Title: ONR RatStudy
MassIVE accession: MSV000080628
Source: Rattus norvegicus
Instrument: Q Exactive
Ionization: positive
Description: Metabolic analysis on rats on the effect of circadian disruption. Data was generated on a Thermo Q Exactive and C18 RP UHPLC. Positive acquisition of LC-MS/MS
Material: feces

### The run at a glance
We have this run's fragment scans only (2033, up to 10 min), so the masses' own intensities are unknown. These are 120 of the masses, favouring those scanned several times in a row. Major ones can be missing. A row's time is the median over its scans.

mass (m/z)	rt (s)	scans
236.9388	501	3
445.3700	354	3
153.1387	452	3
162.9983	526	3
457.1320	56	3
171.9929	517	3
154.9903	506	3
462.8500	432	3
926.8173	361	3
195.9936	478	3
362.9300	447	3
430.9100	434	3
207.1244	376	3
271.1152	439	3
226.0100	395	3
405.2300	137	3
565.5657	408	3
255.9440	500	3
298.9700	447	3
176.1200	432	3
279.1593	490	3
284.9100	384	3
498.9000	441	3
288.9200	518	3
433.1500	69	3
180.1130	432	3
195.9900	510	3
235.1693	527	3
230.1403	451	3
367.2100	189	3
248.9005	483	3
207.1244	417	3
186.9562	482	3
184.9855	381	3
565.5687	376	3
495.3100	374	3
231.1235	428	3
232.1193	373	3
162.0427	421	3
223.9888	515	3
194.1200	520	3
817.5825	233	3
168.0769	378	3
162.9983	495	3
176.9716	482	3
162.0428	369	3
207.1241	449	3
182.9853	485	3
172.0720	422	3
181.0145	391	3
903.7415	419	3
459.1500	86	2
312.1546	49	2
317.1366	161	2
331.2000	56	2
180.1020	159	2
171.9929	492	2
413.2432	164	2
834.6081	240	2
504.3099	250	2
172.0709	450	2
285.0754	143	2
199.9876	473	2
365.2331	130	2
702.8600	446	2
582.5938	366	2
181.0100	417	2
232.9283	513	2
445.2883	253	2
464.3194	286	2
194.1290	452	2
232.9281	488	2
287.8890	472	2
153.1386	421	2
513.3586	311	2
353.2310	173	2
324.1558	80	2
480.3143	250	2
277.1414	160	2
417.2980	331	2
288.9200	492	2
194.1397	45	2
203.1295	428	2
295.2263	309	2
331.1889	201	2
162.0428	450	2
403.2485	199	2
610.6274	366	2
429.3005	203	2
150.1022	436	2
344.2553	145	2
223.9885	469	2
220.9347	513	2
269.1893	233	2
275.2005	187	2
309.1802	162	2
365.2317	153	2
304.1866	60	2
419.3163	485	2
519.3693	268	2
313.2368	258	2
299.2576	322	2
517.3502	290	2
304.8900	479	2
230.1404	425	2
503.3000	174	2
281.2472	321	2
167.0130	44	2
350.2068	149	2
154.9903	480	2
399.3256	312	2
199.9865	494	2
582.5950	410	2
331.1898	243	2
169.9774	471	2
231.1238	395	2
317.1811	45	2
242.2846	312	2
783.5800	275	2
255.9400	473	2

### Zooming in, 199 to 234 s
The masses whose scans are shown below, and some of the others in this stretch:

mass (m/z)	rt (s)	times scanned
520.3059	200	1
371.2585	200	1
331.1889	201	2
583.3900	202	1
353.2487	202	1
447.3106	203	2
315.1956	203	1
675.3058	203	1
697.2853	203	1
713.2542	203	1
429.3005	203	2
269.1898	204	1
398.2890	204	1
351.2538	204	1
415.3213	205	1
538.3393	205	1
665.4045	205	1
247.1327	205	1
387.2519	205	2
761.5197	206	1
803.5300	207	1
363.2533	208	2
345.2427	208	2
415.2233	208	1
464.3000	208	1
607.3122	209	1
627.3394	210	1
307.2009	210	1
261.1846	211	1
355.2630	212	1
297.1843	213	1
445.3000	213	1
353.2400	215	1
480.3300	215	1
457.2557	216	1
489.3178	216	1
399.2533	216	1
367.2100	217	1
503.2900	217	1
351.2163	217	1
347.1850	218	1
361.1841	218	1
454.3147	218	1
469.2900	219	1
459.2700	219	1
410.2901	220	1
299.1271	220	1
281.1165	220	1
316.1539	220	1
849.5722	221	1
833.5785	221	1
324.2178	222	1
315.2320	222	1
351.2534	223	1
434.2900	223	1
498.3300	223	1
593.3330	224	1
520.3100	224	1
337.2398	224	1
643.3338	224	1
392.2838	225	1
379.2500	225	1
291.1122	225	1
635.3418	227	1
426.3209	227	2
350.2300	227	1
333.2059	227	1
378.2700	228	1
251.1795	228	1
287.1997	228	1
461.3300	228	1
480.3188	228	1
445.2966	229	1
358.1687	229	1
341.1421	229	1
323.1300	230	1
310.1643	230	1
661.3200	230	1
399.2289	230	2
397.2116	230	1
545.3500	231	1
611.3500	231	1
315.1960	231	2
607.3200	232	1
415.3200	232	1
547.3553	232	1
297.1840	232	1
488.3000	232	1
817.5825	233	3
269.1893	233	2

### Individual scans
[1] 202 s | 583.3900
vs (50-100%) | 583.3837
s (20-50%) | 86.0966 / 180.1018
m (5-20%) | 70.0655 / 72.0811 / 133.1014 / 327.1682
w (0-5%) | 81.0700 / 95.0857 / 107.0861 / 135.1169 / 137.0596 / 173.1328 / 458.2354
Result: Small ions: 173.1328 C13H17+, 135.1169 C10H15+, 133.1014 C10H13+, 107.0861 C8H11+, 95.0857 C7H11+, 86.0966 C5H12N+, 81.0700 C6H9+, 72.0811 C4H10N+, 70.0655 C4H8N+. Possible markers: 86.0966 (leucine or isoleucine immonium), 70.0655 (proline immonium). No formula scored well. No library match.

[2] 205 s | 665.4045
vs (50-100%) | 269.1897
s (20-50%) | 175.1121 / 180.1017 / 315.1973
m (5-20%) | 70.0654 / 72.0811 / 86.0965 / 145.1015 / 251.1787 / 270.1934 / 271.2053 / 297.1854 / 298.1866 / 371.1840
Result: Small ions: 145.1015 C11H13+, 86.0965 C5H12N+, 72.0811 C4H10N+, 70.0654 C4H8N+. Possible markers: 70.0654 (proline immonium). No formula scored well. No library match.

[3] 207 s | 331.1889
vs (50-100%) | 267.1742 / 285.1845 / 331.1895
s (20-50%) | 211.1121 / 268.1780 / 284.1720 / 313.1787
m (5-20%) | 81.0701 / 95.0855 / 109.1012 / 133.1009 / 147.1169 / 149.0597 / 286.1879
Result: C20H27O4+; most likely C20H26O4 as [M+H]+. No structure assigned. Estimated probability 0.84.
Candidates for C20H26O4 [M+H]+, with the chance of each:
15-Hydroxy-7-oxodehydroabietic acid, CC(C)(O)c1ccc2c(c1)C(=O)CC1C(C)(C(=O)O)CCCC21C, p=0.17
C=C1C(=O)C23CCC4C(C)(C(=O)O)CCCC4(C)C2=CCC1(O)C3, p=0.09
C=C(CO)c1ccc2c(c1)C(O)CC1C(C)(C(=O)O)CCCC21C, p=0.07
C=C1C(=O)C23CC1CC=C2C1(C)CCCC(C)(C(=O)O)C1C(O)C3, p=0.04
other, p=0.63
Peaks:
331.1895 C20H27O4+ (precursor)
313.1787 C20H25O3+ (loss of H2O)
285.1845 C19H25O2+ (loss of CH2O2)
267.1742 C19H23O+ (loss of CH2O2 + H2O)
211.1121 C15H15O+ (loss of C5H12O3)
149.0597 C9H9O2+ (loss of C11H18O2)
147.1169 C11H15+ (loss of C9H12O4)
133.1009 C10H13+ (loss of C10H14O4)
109.1012 C8H13+
95.0855 C7H11+
81.0701 C6H9+

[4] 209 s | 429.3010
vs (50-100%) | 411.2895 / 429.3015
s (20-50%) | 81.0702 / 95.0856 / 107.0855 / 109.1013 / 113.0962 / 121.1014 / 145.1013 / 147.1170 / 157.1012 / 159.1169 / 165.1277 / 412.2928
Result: The ion is C27H41O4+. This scan alone may not settle the call. Estimated probability 0.98.
Candidates, with the chance of each:
Ecdysone, CC(C(O)CCC(C)(C)O)C1CCC2(O)C3=CC(=O)C4CC(O)C(O)CC4(C)C3CCC12C as [M+H-2H2O]+, p=0.25
17(20)-Dehydrocryptogenin, CC(C(=O)CCC(C)CO)=C1C(=O)CC2C3CC=C4CC(O)CCC4(C)C3CCC12C as [M+H]+, p=0.07
2-Deoxy-20-hydroxyecdysone, CC(C)(O)CCC(O)C(C)(O)C1CCC2(O)C3=CC(=O)C4CC(O)CCC4(C)C3CCC12C as [M+H-2H2O]+, p=0.04
CC(C)(O)CCC(O)C(C)(O)C1CCC2C3=CC(=O)C4CC(O)C(O)CC4(C)C3CCC21C as [M+H-2H2O]+, p=0.04
other, p=0.60
Peaks:
429.3015 C27H41O4+ (precursor)
411.2895 C27H39O3+ (loss of H2O)
165.1277 C11H17O+
159.1169 C12H15+
157.1012 C12H13+
147.1170 C11H15+
145.1013 C11H13+
121.1014 C9H13+
113.0962 C7H13O+
109.1013 C8H13+
107.0855 C8H11+
95.0856 C7H11+
81.0702 C6H9+

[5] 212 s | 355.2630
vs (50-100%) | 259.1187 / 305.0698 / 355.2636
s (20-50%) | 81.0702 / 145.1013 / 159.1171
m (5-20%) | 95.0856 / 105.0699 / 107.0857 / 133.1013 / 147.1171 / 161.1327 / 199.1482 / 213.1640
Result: Tentative composition C24H35O2+. Estimated probability 0.76.
Peaks:
355.2636 C24H35O2+ (precursor)
213.1640 C16H21+ (loss of C8H14O2)
199.1482 C15H19+ (loss of C9H16O2)
161.1327 C12H17+ (loss of C12H18O2)
159.1171 C12H15+ (loss of C12H20O2)
147.1171 C11H15+
145.1013 C11H13+
133.1013 C10H13+
107.0857 C8H11+
105.0699 C8H9+
95.0856 C7H11+
81.0702 C6H9+

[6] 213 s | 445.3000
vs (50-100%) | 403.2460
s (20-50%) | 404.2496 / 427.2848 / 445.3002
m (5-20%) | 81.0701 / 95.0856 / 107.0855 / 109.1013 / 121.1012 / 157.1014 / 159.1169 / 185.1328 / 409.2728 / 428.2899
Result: Small ions: 159.1169 C12H15+, 157.1014 C12H13+, 121.1012 C9H13+, 109.1013 C8H13+, 107.0855 C8H11+, 95.0856 C7H11+, 81.0701 C6H9+. No formula scored well. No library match.

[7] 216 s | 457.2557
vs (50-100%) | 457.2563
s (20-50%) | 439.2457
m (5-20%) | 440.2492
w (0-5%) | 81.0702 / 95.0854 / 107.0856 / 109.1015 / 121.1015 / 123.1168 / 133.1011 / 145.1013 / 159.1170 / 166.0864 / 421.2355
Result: C25H38NaO6+; most likely C25H38O6 as [M+Na]+. No structure assigned. Estimated probability 0.98.
Peaks:
457.2563 C25H38NaO6+ (precursor)
439.2457 C25H36NaO5+ (loss of H2O)
159.1170 C12H15+
145.1013 C11H13+
133.1011 C10H13+
123.1168 C9H15+
121.1015 C9H13+
109.1015 C8H13+
107.0856 C8H11+
95.0854 C7H11+
81.0702 C6H9+

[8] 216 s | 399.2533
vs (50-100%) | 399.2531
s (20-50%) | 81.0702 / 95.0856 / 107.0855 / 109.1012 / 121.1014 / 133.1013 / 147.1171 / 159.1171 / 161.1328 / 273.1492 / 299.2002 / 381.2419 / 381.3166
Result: The ion is C25H35O4+. Estimated probability 1.00.
Peaks:
399.2531 C25H35O4+ (precursor)
381.2419 C25H33O3+ (loss of H2O)
299.2002 C20H27O2+ (loss of C5H8O2)
273.1492 C17H21O3+ (loss of C8H14O)
161.1328 C12H17+
159.1171 C12H15+
147.1171 C11H15+
133.1013 C10H13+
121.1014 C9H13+
109.1012 C8H13+
107.0855 C8H11+
95.0856 C7H11+
81.0702 C6H9+

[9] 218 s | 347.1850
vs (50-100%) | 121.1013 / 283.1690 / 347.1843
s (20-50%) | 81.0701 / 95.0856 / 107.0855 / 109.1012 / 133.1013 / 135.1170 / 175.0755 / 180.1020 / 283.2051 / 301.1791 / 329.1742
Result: The ion is C20H27O5+. Estimated probability 0.99.
Peaks:
347.1843 C20H27O5+ (precursor)
329.1742 C20H25O4+ (loss of H2O)
301.1791 C19H25O3+ (loss of CH2O2)
283.1690 C19H23O2+ (loss of CH2O2 + H2O)
175.0755 C11H11O2+ (loss of C9H16O3)
135.1170 C10H15+
133.1013 C10H13+
121.1013 C9H13+
109.1012 C8H13+
107.0855 C8H11+
95.0856 C7H11+
81.0701 C6H9+

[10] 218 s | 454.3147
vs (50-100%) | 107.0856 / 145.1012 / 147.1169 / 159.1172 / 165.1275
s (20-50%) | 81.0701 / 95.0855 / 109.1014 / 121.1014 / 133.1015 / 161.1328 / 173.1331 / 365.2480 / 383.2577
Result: The ion is C25H44NO6+. Estimated probability 0.99. Class: Steroids and steroid derivatives.
Peaks:
383.2577 C25H35O3+
365.2480 C25H33O2+
173.1331 C13H17+
165.1275 C11H17O+
161.1328 C12H17+
159.1172 C12H15+
147.1169 C11H15+
145.1012 C11H13+
133.1015 C10H13+
121.1014 C9H13+
109.1014 C8H13+
107.0856 C8H11+
95.0855 C7H11+
81.0701 C6H9+

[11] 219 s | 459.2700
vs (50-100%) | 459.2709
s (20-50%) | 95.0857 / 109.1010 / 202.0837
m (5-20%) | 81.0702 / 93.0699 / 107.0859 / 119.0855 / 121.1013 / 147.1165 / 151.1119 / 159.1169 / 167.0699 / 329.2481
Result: Small ions: 159.1169 C12H15+, 147.1165 C11H15+, 121.1013 C9H13+, 119.0855 C9H11+, 109.1010 C8H13+, 107.0859 C8H11+, 95.0857 C7H11+, 93.0699 C7H9+, 81.0702 C6H9+. Ranked ion formulas (unconfirmed): C22H39N2O8+ 0.26. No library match.

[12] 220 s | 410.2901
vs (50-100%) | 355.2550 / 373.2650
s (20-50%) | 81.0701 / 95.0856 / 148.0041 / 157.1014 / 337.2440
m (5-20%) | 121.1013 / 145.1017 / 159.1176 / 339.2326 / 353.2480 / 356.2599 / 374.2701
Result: Small ions: 159.1176 C12H15+, 157.1014 C12H13+, 145.1017 C11H13+, 121.1013 C9H13+, 95.0856 C7H11+, 81.0701 C6H9+. No formula scored well. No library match.

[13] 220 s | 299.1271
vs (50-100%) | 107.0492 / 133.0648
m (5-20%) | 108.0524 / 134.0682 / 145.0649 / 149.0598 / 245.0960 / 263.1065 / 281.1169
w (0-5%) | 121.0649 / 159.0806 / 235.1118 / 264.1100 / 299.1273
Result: Neutral formula C18H18O4 ([M+H]+); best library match Enterolactone, SMILES O=C1OCC(Cc2cccc(O)c2)C1Cc1cccc(O)c1.
Peaks:
299.1273 C18H19O4+ (precursor)
281.1169 C18H17O3+ (loss of H2O)
263.1065 C18H15O2+ (loss of 2 H2O)
245.0960 C18H13O+ (loss of 3 H2O)
235.1118 C17H15O+ (loss of CH2O2 + H2O)
159.0806 C11H11O+ (loss of C7H8O3)
149.0598 C9H9O2+ (loss of C9H10O2)
145.0649 C10H9O+ (loss of C8H10O3)
133.0648 C9H9O+ (loss of C9H10O3)
121.0649 C8H9O+ (loss of C10H10O3)
107.0492 C7H7O+ from *Cc1cccc(O)c1

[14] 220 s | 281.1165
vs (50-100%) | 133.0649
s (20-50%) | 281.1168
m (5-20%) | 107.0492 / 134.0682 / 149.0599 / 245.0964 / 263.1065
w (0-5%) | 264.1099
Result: Appears at about the same time as scan 13, and the two masses fit one molecule, C18H18O4, as [M+H]+ there and [M+H-H2O]+ here. The ion is then C18H17O3+.
Peaks:
281.1168 C18H17O3+ (precursor)
263.1065 C18H15O2+ (loss of H2O)
245.0964 C18H13O+ (loss of 2 H2O)
149.0599 C9H9O2+ (loss of C9H8O)
133.0649 C9H9O+ (loss of C9H8O2)
107.0492 C7H7O+ (loss of C11H10O2)

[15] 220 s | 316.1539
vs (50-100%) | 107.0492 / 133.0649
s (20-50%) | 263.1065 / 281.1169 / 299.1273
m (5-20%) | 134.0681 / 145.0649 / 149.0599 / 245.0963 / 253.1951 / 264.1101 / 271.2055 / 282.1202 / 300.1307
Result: Appears at about the same time as scan 13, and the two masses fit one molecule, C18H18O4, as [M+H]+ there and [M+NH4]+ here. Formula C18H18O4, ion [M+NH4]+. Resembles Enterolactone (O=C1OCC(Cc2cccc(O)c2)C1Cc1cccc(O)c1) but not peak for peak; possibly an isomer.
Peaks:
299.1273 C18H19O4+ (loss of NH3)
281.1169 C18H17O3+ (loss of H2O + NH3)
263.1065 C18H15O2+ (loss of 2 H2O + NH3)
245.0963 C18H13O+
149.0599 C9H9O2+ (loss of C9H13NO2)
145.0649 C10H9O+ (loss of C8H13NO3)
133.0649 C9H9O+ (loss of C9H13NO3)
107.0492 C7H7O+

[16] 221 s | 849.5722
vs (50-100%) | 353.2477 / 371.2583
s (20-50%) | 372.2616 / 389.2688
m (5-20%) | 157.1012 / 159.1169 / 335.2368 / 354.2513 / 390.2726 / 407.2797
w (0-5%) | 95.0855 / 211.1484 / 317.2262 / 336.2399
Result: The ion is C48H81O12+. Estimated probability 1.00. Class: Steroids and steroid derivatives.
Peaks:
407.2797 C24H39O5+
389.2688 C24H37O4+
371.2583 C24H35O3+
353.2477 C24H33O2+
335.2368 C24H31O+
317.2262 C24H29+
211.1484 C16H19+
159.1169 C12H15+
157.1012 C12H13+
95.0855 C7H11+

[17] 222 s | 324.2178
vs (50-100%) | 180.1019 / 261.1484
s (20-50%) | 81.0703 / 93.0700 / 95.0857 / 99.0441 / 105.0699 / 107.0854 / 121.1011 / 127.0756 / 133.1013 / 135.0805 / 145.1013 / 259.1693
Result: The ion is C18H30NO4+. Estimated probability 1.00.
Peaks:
261.1484 C16H21O3+
259.1693 C17H23O2+
180.1019 C10H14NO2+ (loss of C8H16O2)
145.1013 C11H13+ (loss of C7H17NO4)
135.0805 C9H11O+ (loss of C9H19NO3)
133.1013 C10H13+ (loss of C8H17NO4)
127.0756 C7H11O2+ (loss of C11H19NO2)
121.1011 C9H13+
107.0854 C8H11+
105.0699 C8H9+
99.0441 C5H7O2+
95.0857 C7H11+
93.0700 C7H9+
81.0703 C6H9+

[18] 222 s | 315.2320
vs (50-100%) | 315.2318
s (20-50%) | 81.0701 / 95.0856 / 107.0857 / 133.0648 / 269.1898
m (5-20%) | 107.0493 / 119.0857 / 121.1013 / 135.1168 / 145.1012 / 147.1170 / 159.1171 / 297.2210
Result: The ion is C21H31O2+. Estimated probability 1.00.
Peaks:
315.2318 C21H31O2+ (precursor)
297.2210 C21H29O+ (loss of H2O)
269.1898 C19H25O+ (loss of C2H6O)
159.1171 C12H15+ (loss of C9H16O2)
147.1170 C11H15+ (loss of C10H16O2)
145.1012 C11H13+ (loss of C10H18O2)
135.1168 C10H15+ (loss of C11H16O2)
133.0648 C9H9O+ (loss of C12H22O)
121.1013 C9H13+ (loss of C12H18O2)
119.0857 C9H11+ (loss of C12H20O2)
107.0857 C8H11+
107.0493 C7H7O+
95.0856 C7H11+
81.0701 C6H9+

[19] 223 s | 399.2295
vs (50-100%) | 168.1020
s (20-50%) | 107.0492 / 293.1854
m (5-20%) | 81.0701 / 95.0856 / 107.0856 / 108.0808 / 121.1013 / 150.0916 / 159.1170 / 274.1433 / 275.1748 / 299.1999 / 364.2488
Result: Tentative composition C23H31N2O4+. This scan alone may not settle the call. Estimated probability 0.70.
Peaks:
299.1999 C20H27O2+ (loss of C3H4N2O2)
293.1854 C16H25N2O3+ (loss of C7H6O)
275.1748 C16H23N2O2+ (loss of C7H8O2)
274.1433 C16H20NO3+ (loss of C7H11NO)
168.1020 C9H14NO2+
159.1170 C12H15+
150.0916 C9H12NO+
121.1013 C9H13+
108.0808 C7H10N+
107.0856 C8H11+
107.0492 C7H7O+
95.0856 C7H11+
81.0701 C6H9+

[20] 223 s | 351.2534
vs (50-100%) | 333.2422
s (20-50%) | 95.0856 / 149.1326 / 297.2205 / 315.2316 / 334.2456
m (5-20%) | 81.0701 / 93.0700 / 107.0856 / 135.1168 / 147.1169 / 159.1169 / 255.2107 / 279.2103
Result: Level 3: related to the [M+H]+ ion of Alfaxalone, CC(=O)C1CCC2C3CCC4CC(O)CCC4(C)C3C(=O)CC12C, with +H2O (+18.0106 Da). 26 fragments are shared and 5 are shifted. That gives C21H35O4+. Treat the relationship as a lead only.
Peaks:
333.2422 C21H33O3+ (loss of H2O)
315.2316 C21H31O2+ (loss of 2 H2O)
297.2205 C21H29O+ (loss of 3 H2O)
279.2103 C21H27+
255.2107 C19H27+
159.1169 C12H15+ (loss of C9H20O4)
149.1326 C11H17+
147.1169 C11H15+
135.1168 C10H15+
107.0856 C8H11+
95.0856 C7H11+
93.0700 C7H9+
81.0701 C6H9+

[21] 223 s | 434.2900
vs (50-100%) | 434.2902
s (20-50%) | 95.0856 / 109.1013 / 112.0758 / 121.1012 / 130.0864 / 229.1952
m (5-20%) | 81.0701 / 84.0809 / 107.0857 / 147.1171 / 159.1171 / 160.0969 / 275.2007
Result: The ion is C25H40NO5+. Estimated probability 0.99.
Peaks:
434.2902 C25H40NO5+ (precursor)
275.2007 C18H27O2+ (loss of C7H13NO3)
229.1952 C17H25+
160.0969 C7H14NO3+
159.1171 C12H15+
147.1171 C11H15+
130.0864 C6H12NO2+
121.1012 C9H13+
112.0758 C6H10NO+
109.1013 C8H13+
107.0857 C8H11+
95.0856 C7H11+
84.0809 C5H10N+
81.0701 C6H9+

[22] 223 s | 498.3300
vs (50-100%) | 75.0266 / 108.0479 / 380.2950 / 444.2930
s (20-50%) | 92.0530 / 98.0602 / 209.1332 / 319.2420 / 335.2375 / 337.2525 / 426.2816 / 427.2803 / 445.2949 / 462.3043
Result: No formula scored well. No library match.

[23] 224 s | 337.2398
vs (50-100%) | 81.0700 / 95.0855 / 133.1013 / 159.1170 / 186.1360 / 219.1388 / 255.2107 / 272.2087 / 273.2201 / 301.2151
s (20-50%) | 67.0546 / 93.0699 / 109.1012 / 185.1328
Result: Small ions: 159.1170 C12H15+, 133.1013 C10H13+, 109.1012 C8H13+, 95.0855 C7H11+, 93.0699 C7H9+, 81.0700 C6H9+, 67.0546 C5H7+. No formula scored well. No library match.

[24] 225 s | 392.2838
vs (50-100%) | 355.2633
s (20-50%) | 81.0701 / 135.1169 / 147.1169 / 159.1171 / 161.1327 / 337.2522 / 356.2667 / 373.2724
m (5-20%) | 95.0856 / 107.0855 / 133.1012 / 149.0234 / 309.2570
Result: Small ions: 161.1327 C12H17+, 159.1171 C12H15+, 147.1169 C11H15+, 135.1169 C10H15+, 133.1012 C10H13+, 107.0855 C8H11+, 95.0856 C7H11+, 81.0701 C6H9+. No formula scored well. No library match.

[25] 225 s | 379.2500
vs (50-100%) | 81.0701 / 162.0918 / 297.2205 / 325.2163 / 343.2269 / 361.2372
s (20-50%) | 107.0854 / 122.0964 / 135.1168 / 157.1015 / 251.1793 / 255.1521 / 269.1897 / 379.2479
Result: C22H35O5+; most likely C22H34O5 as [M+H]+. No structure assigned. Estimated probability 0.94.
Peaks:
379.2479 C22H35O5+ (precursor)
361.2372 C22H33O4+ (loss of H2O)
343.2269 C22H31O3+ (loss of 2 H2O)
325.2163 C22H29O2+ (loss of 3 H2O)
297.2205 C21H29O+
269.1897 C19H25O+
251.1793 C19H23+
157.1015 C12H13+
135.1168 C10H15+
107.0854 C8H11+
81.0701 C6H9+

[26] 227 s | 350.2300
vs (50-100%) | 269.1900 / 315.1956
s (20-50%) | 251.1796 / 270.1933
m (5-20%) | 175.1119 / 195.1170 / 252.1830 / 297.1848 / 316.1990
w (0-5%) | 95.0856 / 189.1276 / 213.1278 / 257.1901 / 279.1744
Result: C20H32NO4+; most likely C20H28O4 as [M+NH4]+. No structure assigned. Estimated probability 0.98.
Peaks:
315.1956 C20H27O3+ (loss of H2O + NH3)
297.1848 C20H25O2+ (loss of 2 H2O + NH3)
269.1900 C19H25O+
251.1796 C19H23+
189.1276 C13H17O+ (loss of C7H15NO3)
175.1119 C12H15O+ (loss of C8H17NO3)

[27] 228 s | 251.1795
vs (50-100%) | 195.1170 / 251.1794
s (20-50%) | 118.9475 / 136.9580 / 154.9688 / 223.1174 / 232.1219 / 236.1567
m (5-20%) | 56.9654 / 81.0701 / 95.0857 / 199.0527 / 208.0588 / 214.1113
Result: The ion is C19H23+. This scan alone may not settle the call.

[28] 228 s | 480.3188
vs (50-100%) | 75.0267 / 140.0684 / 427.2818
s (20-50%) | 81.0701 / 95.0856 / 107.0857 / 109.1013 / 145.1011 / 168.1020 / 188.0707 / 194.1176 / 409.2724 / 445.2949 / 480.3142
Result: Small ions: 145.1011 C11H13+, 109.1013 C8H13+, 107.0857 C8H11+, 95.0856 C7H11+, 81.0701 C6H9+. No formula scored well. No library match.

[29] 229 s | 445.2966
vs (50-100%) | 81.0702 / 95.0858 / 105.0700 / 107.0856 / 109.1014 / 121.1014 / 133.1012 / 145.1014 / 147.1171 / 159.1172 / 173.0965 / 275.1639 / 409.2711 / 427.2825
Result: The ion is C27H41O5+. Estimated probability 0.99.
Peaks:
427.2825 C27H39O4+ (loss of H2O)
275.1639 C17H23O3+ (loss of C10H18O2)
173.0965 C12H13O+
159.1172 C12H15+
147.1171 C11H15+
145.1014 C11H13+
133.1012 C10H13+
121.1014 C9H13+
109.1014 C8H13+
107.0856 C8H11+
105.0700 C8H9+
95.0858 C7H11+
81.0702 C6H9+

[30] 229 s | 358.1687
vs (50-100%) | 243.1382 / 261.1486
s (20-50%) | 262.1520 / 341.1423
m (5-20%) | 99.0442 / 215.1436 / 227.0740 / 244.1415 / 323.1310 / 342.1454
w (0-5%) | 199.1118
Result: C17H28NO5S+; most likely C17H24O5S as [M+NH4]+. No structure assigned. Estimated probability 0.97.
Peaks:
341.1423 C17H25O5S+ (loss of NH3)
323.1310 C17H23O4S+ (loss of H2O + NH3)
261.1486 C16H21O3+
243.1382 C16H19O2+
227.0740 C11H15O3S+ (loss of C6H13NO2)
215.1436 C15H19O+
199.1118 C14H15O+
99.0442 C5H7O2+

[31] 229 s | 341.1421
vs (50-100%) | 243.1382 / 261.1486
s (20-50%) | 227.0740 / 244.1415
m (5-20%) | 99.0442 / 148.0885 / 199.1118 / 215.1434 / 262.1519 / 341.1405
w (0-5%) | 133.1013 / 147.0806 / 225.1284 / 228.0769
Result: Comes out with scan 30, and the two masses fit one molecule, C17H24O5S, as [M+NH4]+ there and [M+H]+ here. The ion is then C17H25O5S+.
Peaks:
341.1405 C17H25O5S+ (precursor)
261.1486 C16H21O3+ (loss of CH4O2S)
243.1382 C16H19O2+
227.0740 C11H15O3S+ (loss of C6H10O2)
215.1434 C15H19O+ (loss of C2H6O4S)
199.1118 C14H15O+
147.0806 C10H11O+ (loss of C7H14O4S)
133.1013 C10H13+
99.0442 C5H7O2+

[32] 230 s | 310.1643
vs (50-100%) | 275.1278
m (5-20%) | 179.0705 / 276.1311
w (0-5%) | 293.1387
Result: Tentative composition C16H24NO5+. Estimated probability 0.60.
Peaks:
293.1387 C16H21O5+ (loss of NH3)
275.1278 C16H19O4+ (loss of H2O + NH3)
179.0705 C10H11O3+ (loss of C6H13NO2)

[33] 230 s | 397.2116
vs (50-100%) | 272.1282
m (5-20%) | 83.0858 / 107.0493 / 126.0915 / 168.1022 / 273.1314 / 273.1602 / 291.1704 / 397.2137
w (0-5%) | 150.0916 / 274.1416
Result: Small ions: 83.0858 C6H11+. Ranked ion formulas (unconfirmed): C23H29N2O4+ 0.22. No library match.

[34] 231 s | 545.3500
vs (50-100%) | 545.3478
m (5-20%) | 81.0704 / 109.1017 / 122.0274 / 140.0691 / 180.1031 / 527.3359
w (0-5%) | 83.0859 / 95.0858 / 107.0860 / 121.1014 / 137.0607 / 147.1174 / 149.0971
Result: Tentative composition C32H49O7+. This scan alone may not settle the call. Estimated probability 0.52.
Peaks:
545.3478 C32H49O7+ (precursor)
527.3359 C32H47O6+ (loss of H2O)
149.0971 C10H13O+
147.1174 C11H15+
137.0607 C8H9O2+
121.1014 C9H13+
109.1017 C8H13+
107.0860 C8H11+
95.0858 C7H11+
83.0859 C6H11+
81.0704 C6H9+

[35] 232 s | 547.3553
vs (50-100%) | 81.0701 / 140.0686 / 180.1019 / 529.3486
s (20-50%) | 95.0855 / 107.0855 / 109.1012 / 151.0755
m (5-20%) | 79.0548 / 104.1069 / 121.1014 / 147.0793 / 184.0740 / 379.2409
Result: Small ions: 121.1014 C9H13+, 109.1012 C8H13+, 107.0855 C8H11+, 104.1069 C5H14NO+, 95.0855 C7H11+, 81.0701 C6H9+, 79.0548 C6H7+. Possible markers: 104.1069 (choline). No formula scored well. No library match.

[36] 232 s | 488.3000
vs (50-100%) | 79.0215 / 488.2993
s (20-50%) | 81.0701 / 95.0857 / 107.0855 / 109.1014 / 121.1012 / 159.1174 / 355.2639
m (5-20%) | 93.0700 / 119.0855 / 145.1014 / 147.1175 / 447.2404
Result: Tentative composition C26H43NNaO6+. Estimated probability 0.86. Class: Steroids and steroid derivatives. Another ion of the same compound would help confirm this.
Peaks:
488.2993 C26H43NNaO6+ (precursor)
355.2639 C24H35O2+
159.1174 C12H15+
147.1175 C11H15+
145.1014 C11H13+
121.1012 C9H13+
119.0855 C9H11+
109.1014 C8H13+
107.0855 C8H11+
95.0857 C7H11+
93.0700 C7H9+
81.0701 C6H9+

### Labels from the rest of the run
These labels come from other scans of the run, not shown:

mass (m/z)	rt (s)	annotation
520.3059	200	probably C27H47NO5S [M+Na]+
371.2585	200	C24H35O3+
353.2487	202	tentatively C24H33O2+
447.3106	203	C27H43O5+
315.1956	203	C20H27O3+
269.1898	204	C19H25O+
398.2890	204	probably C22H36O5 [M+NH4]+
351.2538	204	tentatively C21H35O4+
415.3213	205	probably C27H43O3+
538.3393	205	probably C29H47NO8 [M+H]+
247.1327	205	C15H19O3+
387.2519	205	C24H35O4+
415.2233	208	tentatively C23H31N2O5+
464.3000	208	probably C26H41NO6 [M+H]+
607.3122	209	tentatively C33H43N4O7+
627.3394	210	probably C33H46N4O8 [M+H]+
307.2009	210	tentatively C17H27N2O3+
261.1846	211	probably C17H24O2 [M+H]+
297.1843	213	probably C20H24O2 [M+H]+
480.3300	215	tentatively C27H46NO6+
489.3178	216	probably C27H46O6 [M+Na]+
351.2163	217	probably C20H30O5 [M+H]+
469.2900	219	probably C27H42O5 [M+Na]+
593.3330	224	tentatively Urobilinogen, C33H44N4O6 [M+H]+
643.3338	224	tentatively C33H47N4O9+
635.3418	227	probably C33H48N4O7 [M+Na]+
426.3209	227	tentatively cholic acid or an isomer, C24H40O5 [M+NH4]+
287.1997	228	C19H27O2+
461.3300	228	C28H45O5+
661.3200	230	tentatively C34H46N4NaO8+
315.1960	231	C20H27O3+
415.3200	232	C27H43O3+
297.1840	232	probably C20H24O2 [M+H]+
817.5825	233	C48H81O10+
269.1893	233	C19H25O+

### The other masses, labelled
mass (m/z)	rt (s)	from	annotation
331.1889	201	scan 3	probably C20H26O4 [M+H]+
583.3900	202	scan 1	unknown
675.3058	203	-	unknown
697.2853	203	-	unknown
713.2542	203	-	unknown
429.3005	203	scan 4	probably C27H41O4+
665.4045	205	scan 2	unknown
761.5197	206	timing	probably [2M+H]+ of the molecule that gives 398.2890 (C22H36O5)
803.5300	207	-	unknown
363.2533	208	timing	probably [M+H-H2O]+ of the molecule that gives 398.2890 (C22H36O5)
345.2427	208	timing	probably [M+H-2H2O]+ of the molecule that gives 398.2890 (C22H36O5)
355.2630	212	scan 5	tentatively C24H35O2+
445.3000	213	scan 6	unknown
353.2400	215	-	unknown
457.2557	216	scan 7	probably C25H38O6 [M+Na]+
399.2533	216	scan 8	C25H35O4+
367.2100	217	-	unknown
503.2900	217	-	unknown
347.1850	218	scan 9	C20H27O5+
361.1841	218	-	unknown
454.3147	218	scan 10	C25H44NO6+
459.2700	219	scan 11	unknown
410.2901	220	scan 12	unknown
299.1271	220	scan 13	putatively Enterolactone, C18H18O4 [M+H]+
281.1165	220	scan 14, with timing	probably [M+H-H2O]+ of the molecule that gives 299.1271 (putatively Enterolactone)
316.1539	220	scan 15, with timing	probably [M+NH4]+ of the molecule that gives 299.1271 (putatively Enterolactone)
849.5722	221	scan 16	C48H81O12+
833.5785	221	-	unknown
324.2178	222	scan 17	C18H30NO4+
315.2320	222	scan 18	C21H31O2+
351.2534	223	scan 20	C21H35O4+
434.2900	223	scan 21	C25H40NO5+
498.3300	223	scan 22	unknown
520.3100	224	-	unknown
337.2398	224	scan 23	unknown
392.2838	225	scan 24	unknown
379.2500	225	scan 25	probably C22H34O5 [M+H]+
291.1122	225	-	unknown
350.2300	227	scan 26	probably C20H28O4 [M+NH4]+
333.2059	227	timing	probably [M+H]+ of the molecule that gives 350.2300 (C20H28O4)
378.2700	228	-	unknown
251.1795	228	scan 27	probably C19H23+
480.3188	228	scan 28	unknown
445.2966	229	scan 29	C27H41O5+
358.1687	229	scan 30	probably C17H24O5S [M+NH4]+
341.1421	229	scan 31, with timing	probably [M+H]+ of the molecule that gives 358.1687 (C17H24O5S)
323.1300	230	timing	probably [M+H-H2O]+ of the molecule that gives 358.1687 (C17H24O5S)
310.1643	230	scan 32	tentatively C16H24NO5+
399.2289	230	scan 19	tentatively C23H31N2O4+
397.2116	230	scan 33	unknown
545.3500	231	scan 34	tentatively C32H49O7+
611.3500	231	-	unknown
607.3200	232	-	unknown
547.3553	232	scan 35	unknown
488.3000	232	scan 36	tentatively C26H43NNaO6+

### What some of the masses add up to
- At 204 s, 4 masses probably come from one molecule, C22H36O5: 398.2890 [M+NH4]+, 363.2533 [M+H-H2O]+, 345.2427 [M+H-2H2O]+ and 761.5197 [2M+H]+.
- At 220 s, 3 masses probably come from one molecule, putatively Enterolactone (C18H18O4): 299.1271 [M+H]+, 316.1539 [M+NH4]+ and 281.1165 [M+H-H2O]+.
- At 227 s, 2 masses probably come from one molecule, C20H28O4: 350.2300 [M+NH4]+ and 333.2059 [M+H]+.
- At 229 s, 3 masses probably come from one molecule, C17H24O5S: 358.1687 [M+NH4]+, 341.1421 [M+H]+ and 323.1300 [M+H-H2O]+.